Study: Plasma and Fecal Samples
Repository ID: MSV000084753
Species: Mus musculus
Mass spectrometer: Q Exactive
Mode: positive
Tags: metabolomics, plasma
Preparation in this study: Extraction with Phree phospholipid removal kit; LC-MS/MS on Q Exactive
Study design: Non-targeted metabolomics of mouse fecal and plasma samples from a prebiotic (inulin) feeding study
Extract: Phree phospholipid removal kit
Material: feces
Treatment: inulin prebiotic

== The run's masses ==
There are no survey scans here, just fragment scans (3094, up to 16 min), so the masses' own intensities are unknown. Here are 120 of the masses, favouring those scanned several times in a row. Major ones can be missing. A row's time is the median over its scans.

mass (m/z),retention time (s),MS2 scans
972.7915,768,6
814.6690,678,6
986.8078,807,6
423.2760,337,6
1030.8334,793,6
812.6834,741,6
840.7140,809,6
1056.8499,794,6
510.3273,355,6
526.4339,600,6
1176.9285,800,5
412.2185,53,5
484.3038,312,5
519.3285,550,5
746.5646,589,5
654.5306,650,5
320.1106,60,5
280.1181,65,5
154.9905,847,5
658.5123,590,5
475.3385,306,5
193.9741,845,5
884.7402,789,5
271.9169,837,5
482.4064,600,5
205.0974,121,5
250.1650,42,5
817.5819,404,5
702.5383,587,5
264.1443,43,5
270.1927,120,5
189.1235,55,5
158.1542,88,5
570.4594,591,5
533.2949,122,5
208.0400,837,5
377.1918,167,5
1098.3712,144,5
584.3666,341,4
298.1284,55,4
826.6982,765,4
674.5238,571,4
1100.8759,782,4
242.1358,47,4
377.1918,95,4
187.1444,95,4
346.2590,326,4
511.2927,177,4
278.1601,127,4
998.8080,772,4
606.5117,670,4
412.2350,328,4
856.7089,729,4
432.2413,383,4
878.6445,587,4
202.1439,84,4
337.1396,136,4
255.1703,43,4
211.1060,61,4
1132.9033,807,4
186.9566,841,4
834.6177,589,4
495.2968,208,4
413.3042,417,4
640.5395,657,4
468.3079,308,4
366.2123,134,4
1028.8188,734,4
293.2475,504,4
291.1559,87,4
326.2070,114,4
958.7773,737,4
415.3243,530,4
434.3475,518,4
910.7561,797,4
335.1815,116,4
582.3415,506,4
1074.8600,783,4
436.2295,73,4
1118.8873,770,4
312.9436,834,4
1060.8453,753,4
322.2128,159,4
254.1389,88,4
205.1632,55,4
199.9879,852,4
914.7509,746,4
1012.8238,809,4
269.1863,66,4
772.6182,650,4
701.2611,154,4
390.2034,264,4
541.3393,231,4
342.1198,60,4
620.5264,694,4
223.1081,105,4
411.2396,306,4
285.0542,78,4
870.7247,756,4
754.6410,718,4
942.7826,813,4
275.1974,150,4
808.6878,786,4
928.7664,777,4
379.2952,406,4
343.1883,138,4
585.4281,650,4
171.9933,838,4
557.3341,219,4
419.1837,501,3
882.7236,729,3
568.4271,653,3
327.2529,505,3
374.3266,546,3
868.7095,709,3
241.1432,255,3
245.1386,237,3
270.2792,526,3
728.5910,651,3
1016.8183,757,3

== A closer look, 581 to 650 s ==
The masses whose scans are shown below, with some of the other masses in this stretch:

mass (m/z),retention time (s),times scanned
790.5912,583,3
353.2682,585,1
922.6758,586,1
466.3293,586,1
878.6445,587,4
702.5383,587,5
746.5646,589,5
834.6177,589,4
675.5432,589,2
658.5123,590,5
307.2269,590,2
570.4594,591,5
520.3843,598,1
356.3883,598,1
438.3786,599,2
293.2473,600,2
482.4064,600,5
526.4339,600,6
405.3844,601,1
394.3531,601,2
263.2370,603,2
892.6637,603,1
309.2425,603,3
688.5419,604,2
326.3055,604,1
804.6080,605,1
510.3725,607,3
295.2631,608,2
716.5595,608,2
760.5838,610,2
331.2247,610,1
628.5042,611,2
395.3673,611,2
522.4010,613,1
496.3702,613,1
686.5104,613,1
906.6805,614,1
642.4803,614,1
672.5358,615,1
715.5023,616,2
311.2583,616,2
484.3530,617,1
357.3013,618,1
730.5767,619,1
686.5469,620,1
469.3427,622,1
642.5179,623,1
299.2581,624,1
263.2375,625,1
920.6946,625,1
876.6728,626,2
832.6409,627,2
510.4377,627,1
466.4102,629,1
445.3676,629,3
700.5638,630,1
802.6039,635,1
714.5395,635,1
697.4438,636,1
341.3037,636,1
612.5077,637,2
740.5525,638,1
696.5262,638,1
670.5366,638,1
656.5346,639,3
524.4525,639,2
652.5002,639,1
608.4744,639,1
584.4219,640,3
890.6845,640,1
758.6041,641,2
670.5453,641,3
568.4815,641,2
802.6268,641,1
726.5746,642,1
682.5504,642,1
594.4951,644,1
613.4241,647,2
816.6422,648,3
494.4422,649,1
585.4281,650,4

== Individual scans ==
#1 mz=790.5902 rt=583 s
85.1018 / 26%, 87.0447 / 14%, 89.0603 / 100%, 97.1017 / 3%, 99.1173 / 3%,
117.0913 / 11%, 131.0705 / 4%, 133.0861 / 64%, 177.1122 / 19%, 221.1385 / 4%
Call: Likely formula C39H80O14 ([M+NH4]+, ion C39H84NO14+). Confidence 0.84.
Ranked candidates for C39H80O14 [M+NH4]+: CCCCCCCCCCCCCOCCOCCOCCOCCOCCOCCOCCOCCOCCOCCOCCOCCOCCO, p=0.45; CC(C)CCCCCCCCCCOCCOCCOCCOCCOCCOCCOCCOCCOCCOCCOCCOCCOCCO, p=0.05; not listed, p=0.50

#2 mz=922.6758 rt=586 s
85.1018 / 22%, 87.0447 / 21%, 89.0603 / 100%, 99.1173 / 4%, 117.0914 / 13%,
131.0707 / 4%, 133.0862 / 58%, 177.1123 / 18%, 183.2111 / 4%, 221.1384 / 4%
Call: By mass alone: 133.0862 C6H13O3+, 117.0914 C6H13O2+, 89.0603 C4H9O2+, 87.0447 C4H7O2+, 85.1018 C6H13+. Often a marker: 133.0862 (polyethylene glycol unit), 89.0603 (polyethylene glycol unit); isomers are possible. No confident formula. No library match.

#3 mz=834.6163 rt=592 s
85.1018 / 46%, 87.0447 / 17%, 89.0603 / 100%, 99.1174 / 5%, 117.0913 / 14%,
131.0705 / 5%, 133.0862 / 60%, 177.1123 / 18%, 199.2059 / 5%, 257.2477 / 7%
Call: Tentatively CCCCCCCCCCCCCOCCOCCOCCOCCOCCOCCOCCOCCOCCOCCOCCOCCOCCOCCO or a related isomer (C41H84O15, [M+NH4]+). Confidence 0.51. Class: Organooxygen compounds.
Ranked candidates for C41H84O15 [M+NH4]+: CCCCCCCCCCCCCOCCOCCOCCOCCOCCOCCOCCOCCOCCOCCOCCOCCOCCOCCO, p=0.37; CC(C)CCCCCCCCCCOCCOCCOCCOCCOCCOCCOCCOCCOCCOCCOCCOCCOCCOCCO, p=0.05; not listed, p=0.58

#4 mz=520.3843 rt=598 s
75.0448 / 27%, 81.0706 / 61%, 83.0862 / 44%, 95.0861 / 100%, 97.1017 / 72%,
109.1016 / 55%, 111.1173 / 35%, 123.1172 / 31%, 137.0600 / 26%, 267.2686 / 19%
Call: By mass alone: 109.1016 C8H13+, 97.1017 C7H13+, 95.0861 C7H11+, 83.0862 C6H11+, 81.0706 C6H9+. Formula candidates: C27H54NO8+ 0.81. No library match.

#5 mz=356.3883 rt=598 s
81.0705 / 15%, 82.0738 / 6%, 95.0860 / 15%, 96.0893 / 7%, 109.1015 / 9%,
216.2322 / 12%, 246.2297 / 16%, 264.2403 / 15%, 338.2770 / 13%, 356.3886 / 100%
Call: By mass alone: 109.1015 C8H13+, 95.0860 C7H11+, 81.0705 C6H9+. No confident formula. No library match.

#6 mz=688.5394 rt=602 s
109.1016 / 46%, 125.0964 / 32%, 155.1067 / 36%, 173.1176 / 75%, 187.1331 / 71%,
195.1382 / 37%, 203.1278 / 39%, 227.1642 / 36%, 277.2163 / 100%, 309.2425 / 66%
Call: By mass alone: 173.1176 C9H17O3+, 125.0964 C8H13O+, 109.1016 C8H13+. No confident formula. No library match.

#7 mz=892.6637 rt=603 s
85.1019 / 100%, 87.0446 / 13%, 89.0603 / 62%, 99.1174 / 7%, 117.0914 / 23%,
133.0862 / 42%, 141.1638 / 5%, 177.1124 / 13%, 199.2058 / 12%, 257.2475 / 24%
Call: By mass alone: 133.0862 C6H13O3+, 117.0914 C6H13O2+, 89.0603 C4H9O2+, 87.0446 C4H7O2+, 85.1019 C6H13+. Often a marker: 133.0862 (polyethylene glycol unit), 89.0603 (polyethylene glycol unit); isomers are possible. No confident formula. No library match.

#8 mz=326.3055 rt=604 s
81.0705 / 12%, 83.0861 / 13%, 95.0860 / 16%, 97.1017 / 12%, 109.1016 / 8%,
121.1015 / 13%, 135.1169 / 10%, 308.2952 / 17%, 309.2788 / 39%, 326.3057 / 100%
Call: Precursor loses NH3 to 309.2788, H2O to 308.2952. A weak lead: NAE 18:1, C20H39NO2, [M+H]+. Confidence 0.52.

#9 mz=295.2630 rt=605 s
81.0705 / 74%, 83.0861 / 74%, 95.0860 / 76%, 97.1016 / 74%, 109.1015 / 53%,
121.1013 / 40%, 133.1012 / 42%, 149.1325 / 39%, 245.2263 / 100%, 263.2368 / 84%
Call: Precursor loses CH4O to 263.2368. Likely formula C19H34O2 ([M+H]+, ion C19H35O2+). Confidence 0.83. Class: Fatty Acyls.

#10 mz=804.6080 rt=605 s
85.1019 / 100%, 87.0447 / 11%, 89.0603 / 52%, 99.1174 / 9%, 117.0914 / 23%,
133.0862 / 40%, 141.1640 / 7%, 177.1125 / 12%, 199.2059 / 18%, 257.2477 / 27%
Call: Likely formula C40H82O14 ([M+NH4]+, ion C40H86NO14+). Confidence 0.74. Class: Organooxygen compounds.
Ranked candidates for C40H82O14 [M+NH4]+: CCCCCCCCCCOCC(C)OCC(C)OCC(C)OCC(C)OCCOCCOCCOCCOCCOCCOCCOCCOCCO (in silico), p=0.22; not listed, p=0.78

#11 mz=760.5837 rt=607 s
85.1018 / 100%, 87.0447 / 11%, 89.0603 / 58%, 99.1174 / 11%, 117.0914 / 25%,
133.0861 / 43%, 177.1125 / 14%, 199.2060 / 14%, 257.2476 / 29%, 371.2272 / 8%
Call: By mass alone: 133.0861 C6H13O3+, 117.0914 C6H13O2+, 99.1174 C7H15+, 89.0603 C4H9O2+, 85.1018 C6H13+. Often a marker: 133.0861 (polyethylene glycol unit), 89.0603 (polyethylene glycol unit); isomers are possible. No confident formula. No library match.

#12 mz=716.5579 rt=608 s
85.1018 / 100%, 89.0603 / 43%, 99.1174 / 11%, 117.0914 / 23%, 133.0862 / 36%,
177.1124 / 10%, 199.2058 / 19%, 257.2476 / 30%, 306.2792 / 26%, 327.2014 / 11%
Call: By mass alone: 133.0862 C6H13O3+, 117.0914 C6H13O2+, 99.1174 C7H15+, 89.0603 C4H9O2+, 85.1018 C6H13+. Often a marker: 133.0862 (polyethylene glycol unit), 89.0603 (polyethylene glycol unit); isomers are possible. No confident formula. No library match.

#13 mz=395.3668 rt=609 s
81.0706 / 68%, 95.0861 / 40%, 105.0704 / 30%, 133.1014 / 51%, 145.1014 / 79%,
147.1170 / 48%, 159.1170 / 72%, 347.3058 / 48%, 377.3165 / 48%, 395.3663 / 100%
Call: Tentative composition C29H47+. Confidence 0.88. Class: Steroids and steroid derivatives.
Ranked candidates: Ikshusterol, CCC(CCC(C)C1CCC2C3C(O)C=C4CC(O)CCC4(C)C3CCC12C)C(C)C as [M+H-2H2O]+, p=0.19; Stigmast-4-ene-3,6-diol, CCC(CCC(C)C1CCC2C3CC(O)C4=CC(O)CCC4(C)C3CCC12C)C(C)C as [M+H-2H2O]+, p=0.04; CCC(CCC(C)C1CCC2C3C=CC4=CC=CCC4(C)C3CCC12C)C(C)C as [M+H]+, p=0.04; not listed, p=0.73

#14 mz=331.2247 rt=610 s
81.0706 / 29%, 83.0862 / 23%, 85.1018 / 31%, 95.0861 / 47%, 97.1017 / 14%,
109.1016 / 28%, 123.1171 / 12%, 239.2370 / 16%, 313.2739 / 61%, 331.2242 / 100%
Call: By mass alone: 109.1016 C8H13+, 95.0861 C7H11+, 85.1018 C6H13+, 83.0862 C6H11+, 81.0706 C6H9+. No confident formula. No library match.

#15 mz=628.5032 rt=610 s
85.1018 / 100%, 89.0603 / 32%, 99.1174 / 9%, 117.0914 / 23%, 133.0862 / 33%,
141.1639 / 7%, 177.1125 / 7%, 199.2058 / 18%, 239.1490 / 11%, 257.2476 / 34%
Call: Likely formula C32H66O10 ([M+NH4]+, ion C32H70NO10+). Confidence 0.82. Class: Organooxygen compounds.
Ranked candidates for C32H66O10 [M+NH4]+: CCCCCCCCCCOCC(C)OCC(C)OCC(C)OCC(C)OCCOCCOCCOCCOCCO (in silico), p=0.21; not listed, p=0.79

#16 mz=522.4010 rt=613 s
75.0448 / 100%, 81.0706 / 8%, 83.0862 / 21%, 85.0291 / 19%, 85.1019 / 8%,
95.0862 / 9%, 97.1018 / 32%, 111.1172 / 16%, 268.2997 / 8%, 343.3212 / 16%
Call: A weak lead: MGMG O-18:1, C27H52O8, [M+NH4]+. Confidence 0.69.

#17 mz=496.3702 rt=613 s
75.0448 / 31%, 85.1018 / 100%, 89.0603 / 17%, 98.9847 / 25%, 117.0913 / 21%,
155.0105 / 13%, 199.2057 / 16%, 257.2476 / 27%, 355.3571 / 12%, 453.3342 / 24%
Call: By mass alone: 117.0913 C6H13O2+, 89.0603 C4H9O2+, 85.1018 C6H13+, 75.0448 C3H7O2+. Often a marker: 89.0603 (polyethylene glycol unit); isomers are possible. No confident formula. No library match.

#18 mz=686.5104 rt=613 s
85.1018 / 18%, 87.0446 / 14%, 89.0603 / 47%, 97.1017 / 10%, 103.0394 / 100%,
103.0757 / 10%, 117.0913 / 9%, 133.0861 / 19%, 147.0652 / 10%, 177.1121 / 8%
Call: By mass alone: 133.0861 C6H13O3+, 103.0394 C4H7O3+, 89.0603 C4H9O2+, 87.0446 C4H7O2+, 85.1018 C6H13+. Often a marker: 133.0861 (polyethylene glycol unit), 89.0603 (polyethylene glycol unit); isomers are possible. No confident formula. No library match.

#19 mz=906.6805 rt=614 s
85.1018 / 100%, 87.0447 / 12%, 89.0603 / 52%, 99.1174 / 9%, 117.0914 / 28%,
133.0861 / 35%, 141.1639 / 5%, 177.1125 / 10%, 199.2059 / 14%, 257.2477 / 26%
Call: By mass alone: 133.0861 C6H13O3+, 117.0914 C6H13O2+, 89.0603 C4H9O2+, 87.0447 C4H7O2+, 85.1018 C6H13+. Often a marker: 133.0861 (polyethylene glycol unit), 89.0603 (polyethylene glycol unit); isomers are possible. No confident formula. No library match.

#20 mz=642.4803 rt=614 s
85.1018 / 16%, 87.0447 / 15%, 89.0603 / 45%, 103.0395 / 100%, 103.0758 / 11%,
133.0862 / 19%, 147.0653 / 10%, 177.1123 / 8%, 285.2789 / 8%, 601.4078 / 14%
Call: Tentatively CCCCCCCCCCCCCCOCCOCCOCCOCCOCCOCCOCCOCCOCC(=O)O or a related isomer (C32H64O11, [M+NH4]+). Confidence 0.60. Class: Carboxylic acids and derivatives.

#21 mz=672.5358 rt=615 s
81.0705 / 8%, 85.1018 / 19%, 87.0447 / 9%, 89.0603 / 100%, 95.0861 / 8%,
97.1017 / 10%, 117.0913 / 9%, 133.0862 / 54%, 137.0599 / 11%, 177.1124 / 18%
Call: By mass alone: 133.0862 C6H13O3+, 117.0913 C6H13O2+, 97.1017 C7H13+, 89.0603 C4H9O2+, 85.1018 C6H13+. Often a marker: 133.0862 (polyethylene glycol unit), 89.0603 (polyethylene glycol unit); isomers are possible. No confident formula. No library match.

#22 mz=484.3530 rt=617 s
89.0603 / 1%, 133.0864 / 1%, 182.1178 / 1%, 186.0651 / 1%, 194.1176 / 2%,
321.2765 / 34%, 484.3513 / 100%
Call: Formula candidates: C29H46N3O3+ 0.28; C25H52NNaO4P+ 0.15. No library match.

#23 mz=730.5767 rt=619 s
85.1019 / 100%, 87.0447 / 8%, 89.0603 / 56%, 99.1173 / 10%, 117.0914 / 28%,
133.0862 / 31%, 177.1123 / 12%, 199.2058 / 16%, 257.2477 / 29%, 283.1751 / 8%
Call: By mass alone: 133.0862 C6H13O3+, 117.0914 C6H13O2+, 99.1173 C7H15+, 89.0603 C4H9O2+, 85.1019 C6H13+. Often a marker: 133.0862 (polyethylene glycol unit), 89.0603 (polyethylene glycol unit); isomers are possible. No confident formula. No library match.

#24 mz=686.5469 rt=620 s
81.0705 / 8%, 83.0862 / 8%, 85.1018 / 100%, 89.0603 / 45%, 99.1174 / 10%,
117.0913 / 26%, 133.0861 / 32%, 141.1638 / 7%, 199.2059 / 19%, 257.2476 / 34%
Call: By mass alone: 133.0861 C6H13O3+, 117.0913 C6H13O2+, 99.1174 C7H15+, 89.0603 C4H9O2+, 85.1018 C6H13+. Often a marker: 133.0861 (polyethylene glycol unit), 89.0603 (polyethylene glycol unit); isomers are possible. No confident formula. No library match.

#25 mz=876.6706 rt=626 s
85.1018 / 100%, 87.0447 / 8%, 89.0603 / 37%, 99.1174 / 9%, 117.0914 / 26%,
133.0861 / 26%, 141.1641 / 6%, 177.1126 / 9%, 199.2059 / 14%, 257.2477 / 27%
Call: By mass alone: 133.0861 C6H13O3+, 117.0914 C6H13O2+, 99.1174 C7H15+, 89.0603 C4H9O2+, 85.1018 C6H13+. Often a marker: 133.0861 (polyethylene glycol unit), 89.0603 (polyethylene glycol unit); isomers are possible. No confident formula. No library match.

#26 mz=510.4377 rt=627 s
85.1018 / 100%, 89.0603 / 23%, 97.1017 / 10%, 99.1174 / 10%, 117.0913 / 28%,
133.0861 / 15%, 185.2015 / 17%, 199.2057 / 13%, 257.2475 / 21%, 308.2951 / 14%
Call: By mass alone: 133.0861 C6H13O3+, 117.0913 C6H13O2+, 99.1174 C7H15+, 89.0603 C4H9O2+, 85.1018 C6H13+. Often a marker: 89.0603 (polyethylene glycol unit); isomers are possible. No confident formula. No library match.

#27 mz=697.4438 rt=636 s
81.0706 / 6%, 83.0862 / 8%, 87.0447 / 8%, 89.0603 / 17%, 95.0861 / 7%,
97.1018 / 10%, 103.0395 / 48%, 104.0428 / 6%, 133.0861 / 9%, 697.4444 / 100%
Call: By mass alone: 133.0861 C6H13O3+, 103.0395 C4H7O3+, 97.1018 C7H13+, 89.0603 C4H9O2+, 83.0862 C6H11+. Often a marker: 133.0861 (polyethylene glycol unit), 89.0603 (polyethylene glycol unit); isomers are possible. No confident formula. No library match.

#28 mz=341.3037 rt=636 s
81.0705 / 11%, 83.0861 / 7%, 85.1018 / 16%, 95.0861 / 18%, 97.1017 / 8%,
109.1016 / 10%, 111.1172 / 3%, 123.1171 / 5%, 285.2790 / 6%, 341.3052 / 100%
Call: A weak lead: MG 18:0, C21H42O4, [M+H-H2O]+. Confidence 0.52.

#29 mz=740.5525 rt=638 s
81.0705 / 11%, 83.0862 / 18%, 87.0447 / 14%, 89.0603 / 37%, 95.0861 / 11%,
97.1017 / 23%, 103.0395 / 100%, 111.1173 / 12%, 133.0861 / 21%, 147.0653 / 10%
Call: Tentatively CCCCCCCCC=CCCCCCCCCOCCOCCOCCOCCOCCOCCOCCOCCOCCOCC(=O)O or a related isomer (C38H74O12, [M+NH4]+). Confidence 0.53. Class: Carboxylic acids and derivatives.

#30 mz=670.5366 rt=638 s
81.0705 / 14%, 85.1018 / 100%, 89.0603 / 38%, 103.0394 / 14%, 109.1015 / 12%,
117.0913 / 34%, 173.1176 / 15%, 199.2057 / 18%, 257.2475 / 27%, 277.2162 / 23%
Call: By mass alone: 173.1176 C9H17O3+, 117.0913 C6H13O2+, 89.0603 C4H9O2+, 85.1018 C6H13+, 81.0705 C6H9+. Often a marker: 89.0603 (polyethylene glycol unit); isomers are possible. Formula candidates: C37H72N3O7+ 0.46. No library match.

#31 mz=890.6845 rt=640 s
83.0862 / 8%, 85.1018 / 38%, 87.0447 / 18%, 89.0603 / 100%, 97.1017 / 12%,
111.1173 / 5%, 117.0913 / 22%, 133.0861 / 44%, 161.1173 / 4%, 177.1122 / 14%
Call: By mass alone: 133.0861 C6H13O3+, 117.0913 C6H13O2+, 89.0603 C4H9O2+, 87.0447 C4H7O2+, 85.1018 C6H13+. Often a marker: 133.0861 (polyethylene glycol unit), 89.0603 (polyethylene glycol unit); isomers are possible. No confident formula. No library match.

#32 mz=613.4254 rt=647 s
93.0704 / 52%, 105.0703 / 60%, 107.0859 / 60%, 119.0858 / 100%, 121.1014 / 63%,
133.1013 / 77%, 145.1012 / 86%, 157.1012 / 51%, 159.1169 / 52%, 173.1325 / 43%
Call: Tentative composition C41H57O4+. Confidence 0.72.

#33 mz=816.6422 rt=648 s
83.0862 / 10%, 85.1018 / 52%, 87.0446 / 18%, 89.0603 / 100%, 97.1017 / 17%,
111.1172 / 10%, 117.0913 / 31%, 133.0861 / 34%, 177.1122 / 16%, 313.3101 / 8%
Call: Tentatively CCCCCCCCCCCCCOCCOCCOCCOCCOCCOCCOCCOCCOCCOCCOCCOCCOCCCCC or a related isomer (C42H86O13, [M+NH4]+). Confidence 0.52. Class: Organooxygen compounds.

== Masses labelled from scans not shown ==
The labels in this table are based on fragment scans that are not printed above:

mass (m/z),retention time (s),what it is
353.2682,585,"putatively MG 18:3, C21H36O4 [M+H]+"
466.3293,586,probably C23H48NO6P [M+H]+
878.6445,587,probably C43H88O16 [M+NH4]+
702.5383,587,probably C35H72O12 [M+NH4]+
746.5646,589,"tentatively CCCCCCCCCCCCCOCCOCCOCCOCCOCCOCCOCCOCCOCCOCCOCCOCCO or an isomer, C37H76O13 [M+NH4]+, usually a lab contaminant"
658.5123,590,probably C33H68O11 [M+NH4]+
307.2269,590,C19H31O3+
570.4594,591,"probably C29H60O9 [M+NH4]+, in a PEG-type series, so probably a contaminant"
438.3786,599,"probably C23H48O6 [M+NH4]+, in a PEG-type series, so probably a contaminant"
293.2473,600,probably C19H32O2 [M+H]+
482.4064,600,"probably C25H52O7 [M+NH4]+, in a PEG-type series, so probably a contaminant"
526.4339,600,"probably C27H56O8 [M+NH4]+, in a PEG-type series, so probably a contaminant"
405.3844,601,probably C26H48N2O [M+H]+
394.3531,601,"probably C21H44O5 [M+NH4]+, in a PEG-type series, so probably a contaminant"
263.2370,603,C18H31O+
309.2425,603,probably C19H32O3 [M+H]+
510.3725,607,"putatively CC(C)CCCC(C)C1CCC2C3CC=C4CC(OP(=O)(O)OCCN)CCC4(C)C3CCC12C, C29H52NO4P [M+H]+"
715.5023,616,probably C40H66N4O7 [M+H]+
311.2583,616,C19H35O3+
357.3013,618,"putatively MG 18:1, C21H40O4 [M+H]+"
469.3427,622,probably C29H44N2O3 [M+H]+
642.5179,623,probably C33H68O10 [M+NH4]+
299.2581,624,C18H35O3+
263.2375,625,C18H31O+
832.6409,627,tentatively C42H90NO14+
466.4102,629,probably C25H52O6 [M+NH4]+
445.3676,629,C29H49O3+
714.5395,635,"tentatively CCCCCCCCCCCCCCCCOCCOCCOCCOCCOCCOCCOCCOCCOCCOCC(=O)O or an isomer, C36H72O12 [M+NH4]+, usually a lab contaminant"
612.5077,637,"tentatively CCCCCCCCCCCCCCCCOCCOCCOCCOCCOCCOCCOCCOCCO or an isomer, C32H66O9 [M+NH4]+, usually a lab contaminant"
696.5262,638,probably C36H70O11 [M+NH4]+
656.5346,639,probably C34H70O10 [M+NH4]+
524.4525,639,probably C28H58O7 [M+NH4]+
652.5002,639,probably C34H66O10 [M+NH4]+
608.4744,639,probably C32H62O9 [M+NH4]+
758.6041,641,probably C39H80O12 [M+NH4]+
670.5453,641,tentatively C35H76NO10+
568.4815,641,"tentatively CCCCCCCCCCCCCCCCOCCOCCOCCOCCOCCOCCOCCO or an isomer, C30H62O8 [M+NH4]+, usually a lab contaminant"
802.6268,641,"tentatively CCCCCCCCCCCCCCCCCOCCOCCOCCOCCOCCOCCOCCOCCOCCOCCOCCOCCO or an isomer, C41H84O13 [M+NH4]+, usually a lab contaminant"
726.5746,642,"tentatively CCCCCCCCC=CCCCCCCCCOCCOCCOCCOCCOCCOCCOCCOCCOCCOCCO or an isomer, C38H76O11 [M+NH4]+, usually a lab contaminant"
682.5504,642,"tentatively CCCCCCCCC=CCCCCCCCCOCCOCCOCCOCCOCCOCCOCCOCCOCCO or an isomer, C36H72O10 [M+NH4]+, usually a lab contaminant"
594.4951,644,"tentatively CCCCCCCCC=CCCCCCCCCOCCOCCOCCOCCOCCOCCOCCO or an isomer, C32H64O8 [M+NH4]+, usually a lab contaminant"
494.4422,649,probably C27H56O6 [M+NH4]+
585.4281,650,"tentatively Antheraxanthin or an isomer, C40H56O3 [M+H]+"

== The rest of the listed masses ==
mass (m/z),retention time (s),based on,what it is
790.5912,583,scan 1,probably C39H80O14 [M+NH4]+
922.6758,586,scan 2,not assigned
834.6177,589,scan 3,"tentatively CCCCCCCCCCCCCOCCOCCOCCOCCOCCOCCOCCOCCOCCOCCOCCOCCOCCOCCO or an isomer, C41H84O15 [M+NH4]+, usually a lab contaminant"
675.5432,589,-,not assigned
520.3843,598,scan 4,not assigned
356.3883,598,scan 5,not assigned
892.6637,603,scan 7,not assigned
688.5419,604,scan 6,not assigned
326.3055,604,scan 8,"tentatively NAE 18:1, C20H39NO2 [M+H]+"
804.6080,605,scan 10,probably C40H82O14 [M+NH4]+
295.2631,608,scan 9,probably C19H34O2 [M+H]+
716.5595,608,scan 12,not assigned
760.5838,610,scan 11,not assigned
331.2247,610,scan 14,not assigned
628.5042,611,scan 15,probably C32H66O10 [M+NH4]+
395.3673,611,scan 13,tentatively C29H47+
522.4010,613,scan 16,"tentatively MGMG O-18:1, C27H52O8 [M+NH4]+"
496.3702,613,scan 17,not assigned
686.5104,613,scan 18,not assigned
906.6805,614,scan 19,not assigned
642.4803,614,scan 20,"tentatively CCCCCCCCCCCCCCOCCOCCOCCOCCOCCOCCOCCOCCOCC(=O)O or an isomer, C32H64O11 [M+NH4]+, usually a lab contaminant"
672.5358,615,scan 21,not assigned
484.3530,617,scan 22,not assigned
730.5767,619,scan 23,not assigned
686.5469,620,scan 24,not assigned
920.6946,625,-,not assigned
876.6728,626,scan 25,not assigned
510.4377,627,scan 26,not assigned
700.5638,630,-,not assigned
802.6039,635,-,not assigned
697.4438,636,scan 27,not assigned
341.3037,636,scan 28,"tentatively MG 18:0, C21H42O4 [M+H-H2O]+"
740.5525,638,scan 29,"tentatively CCCCCCCCC=CCCCCCCCCOCCOCCOCCOCCOCCOCCOCCOCCOCCOCC(=O)O or an isomer, C38H74O12 [M+NH4]+, usually a lab contaminant"
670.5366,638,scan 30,not assigned
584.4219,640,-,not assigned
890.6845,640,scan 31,not assigned
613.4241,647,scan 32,tentatively C41H57O4+
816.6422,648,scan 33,"tentatively CCCCCCCCCCCCCOCCOCCOCCOCCOCCOCCOCCOCCOCCOCCOCCOCCOCCCCC or an isomer, C42H86O13 [M+NH4]+, usually a lab contaminant"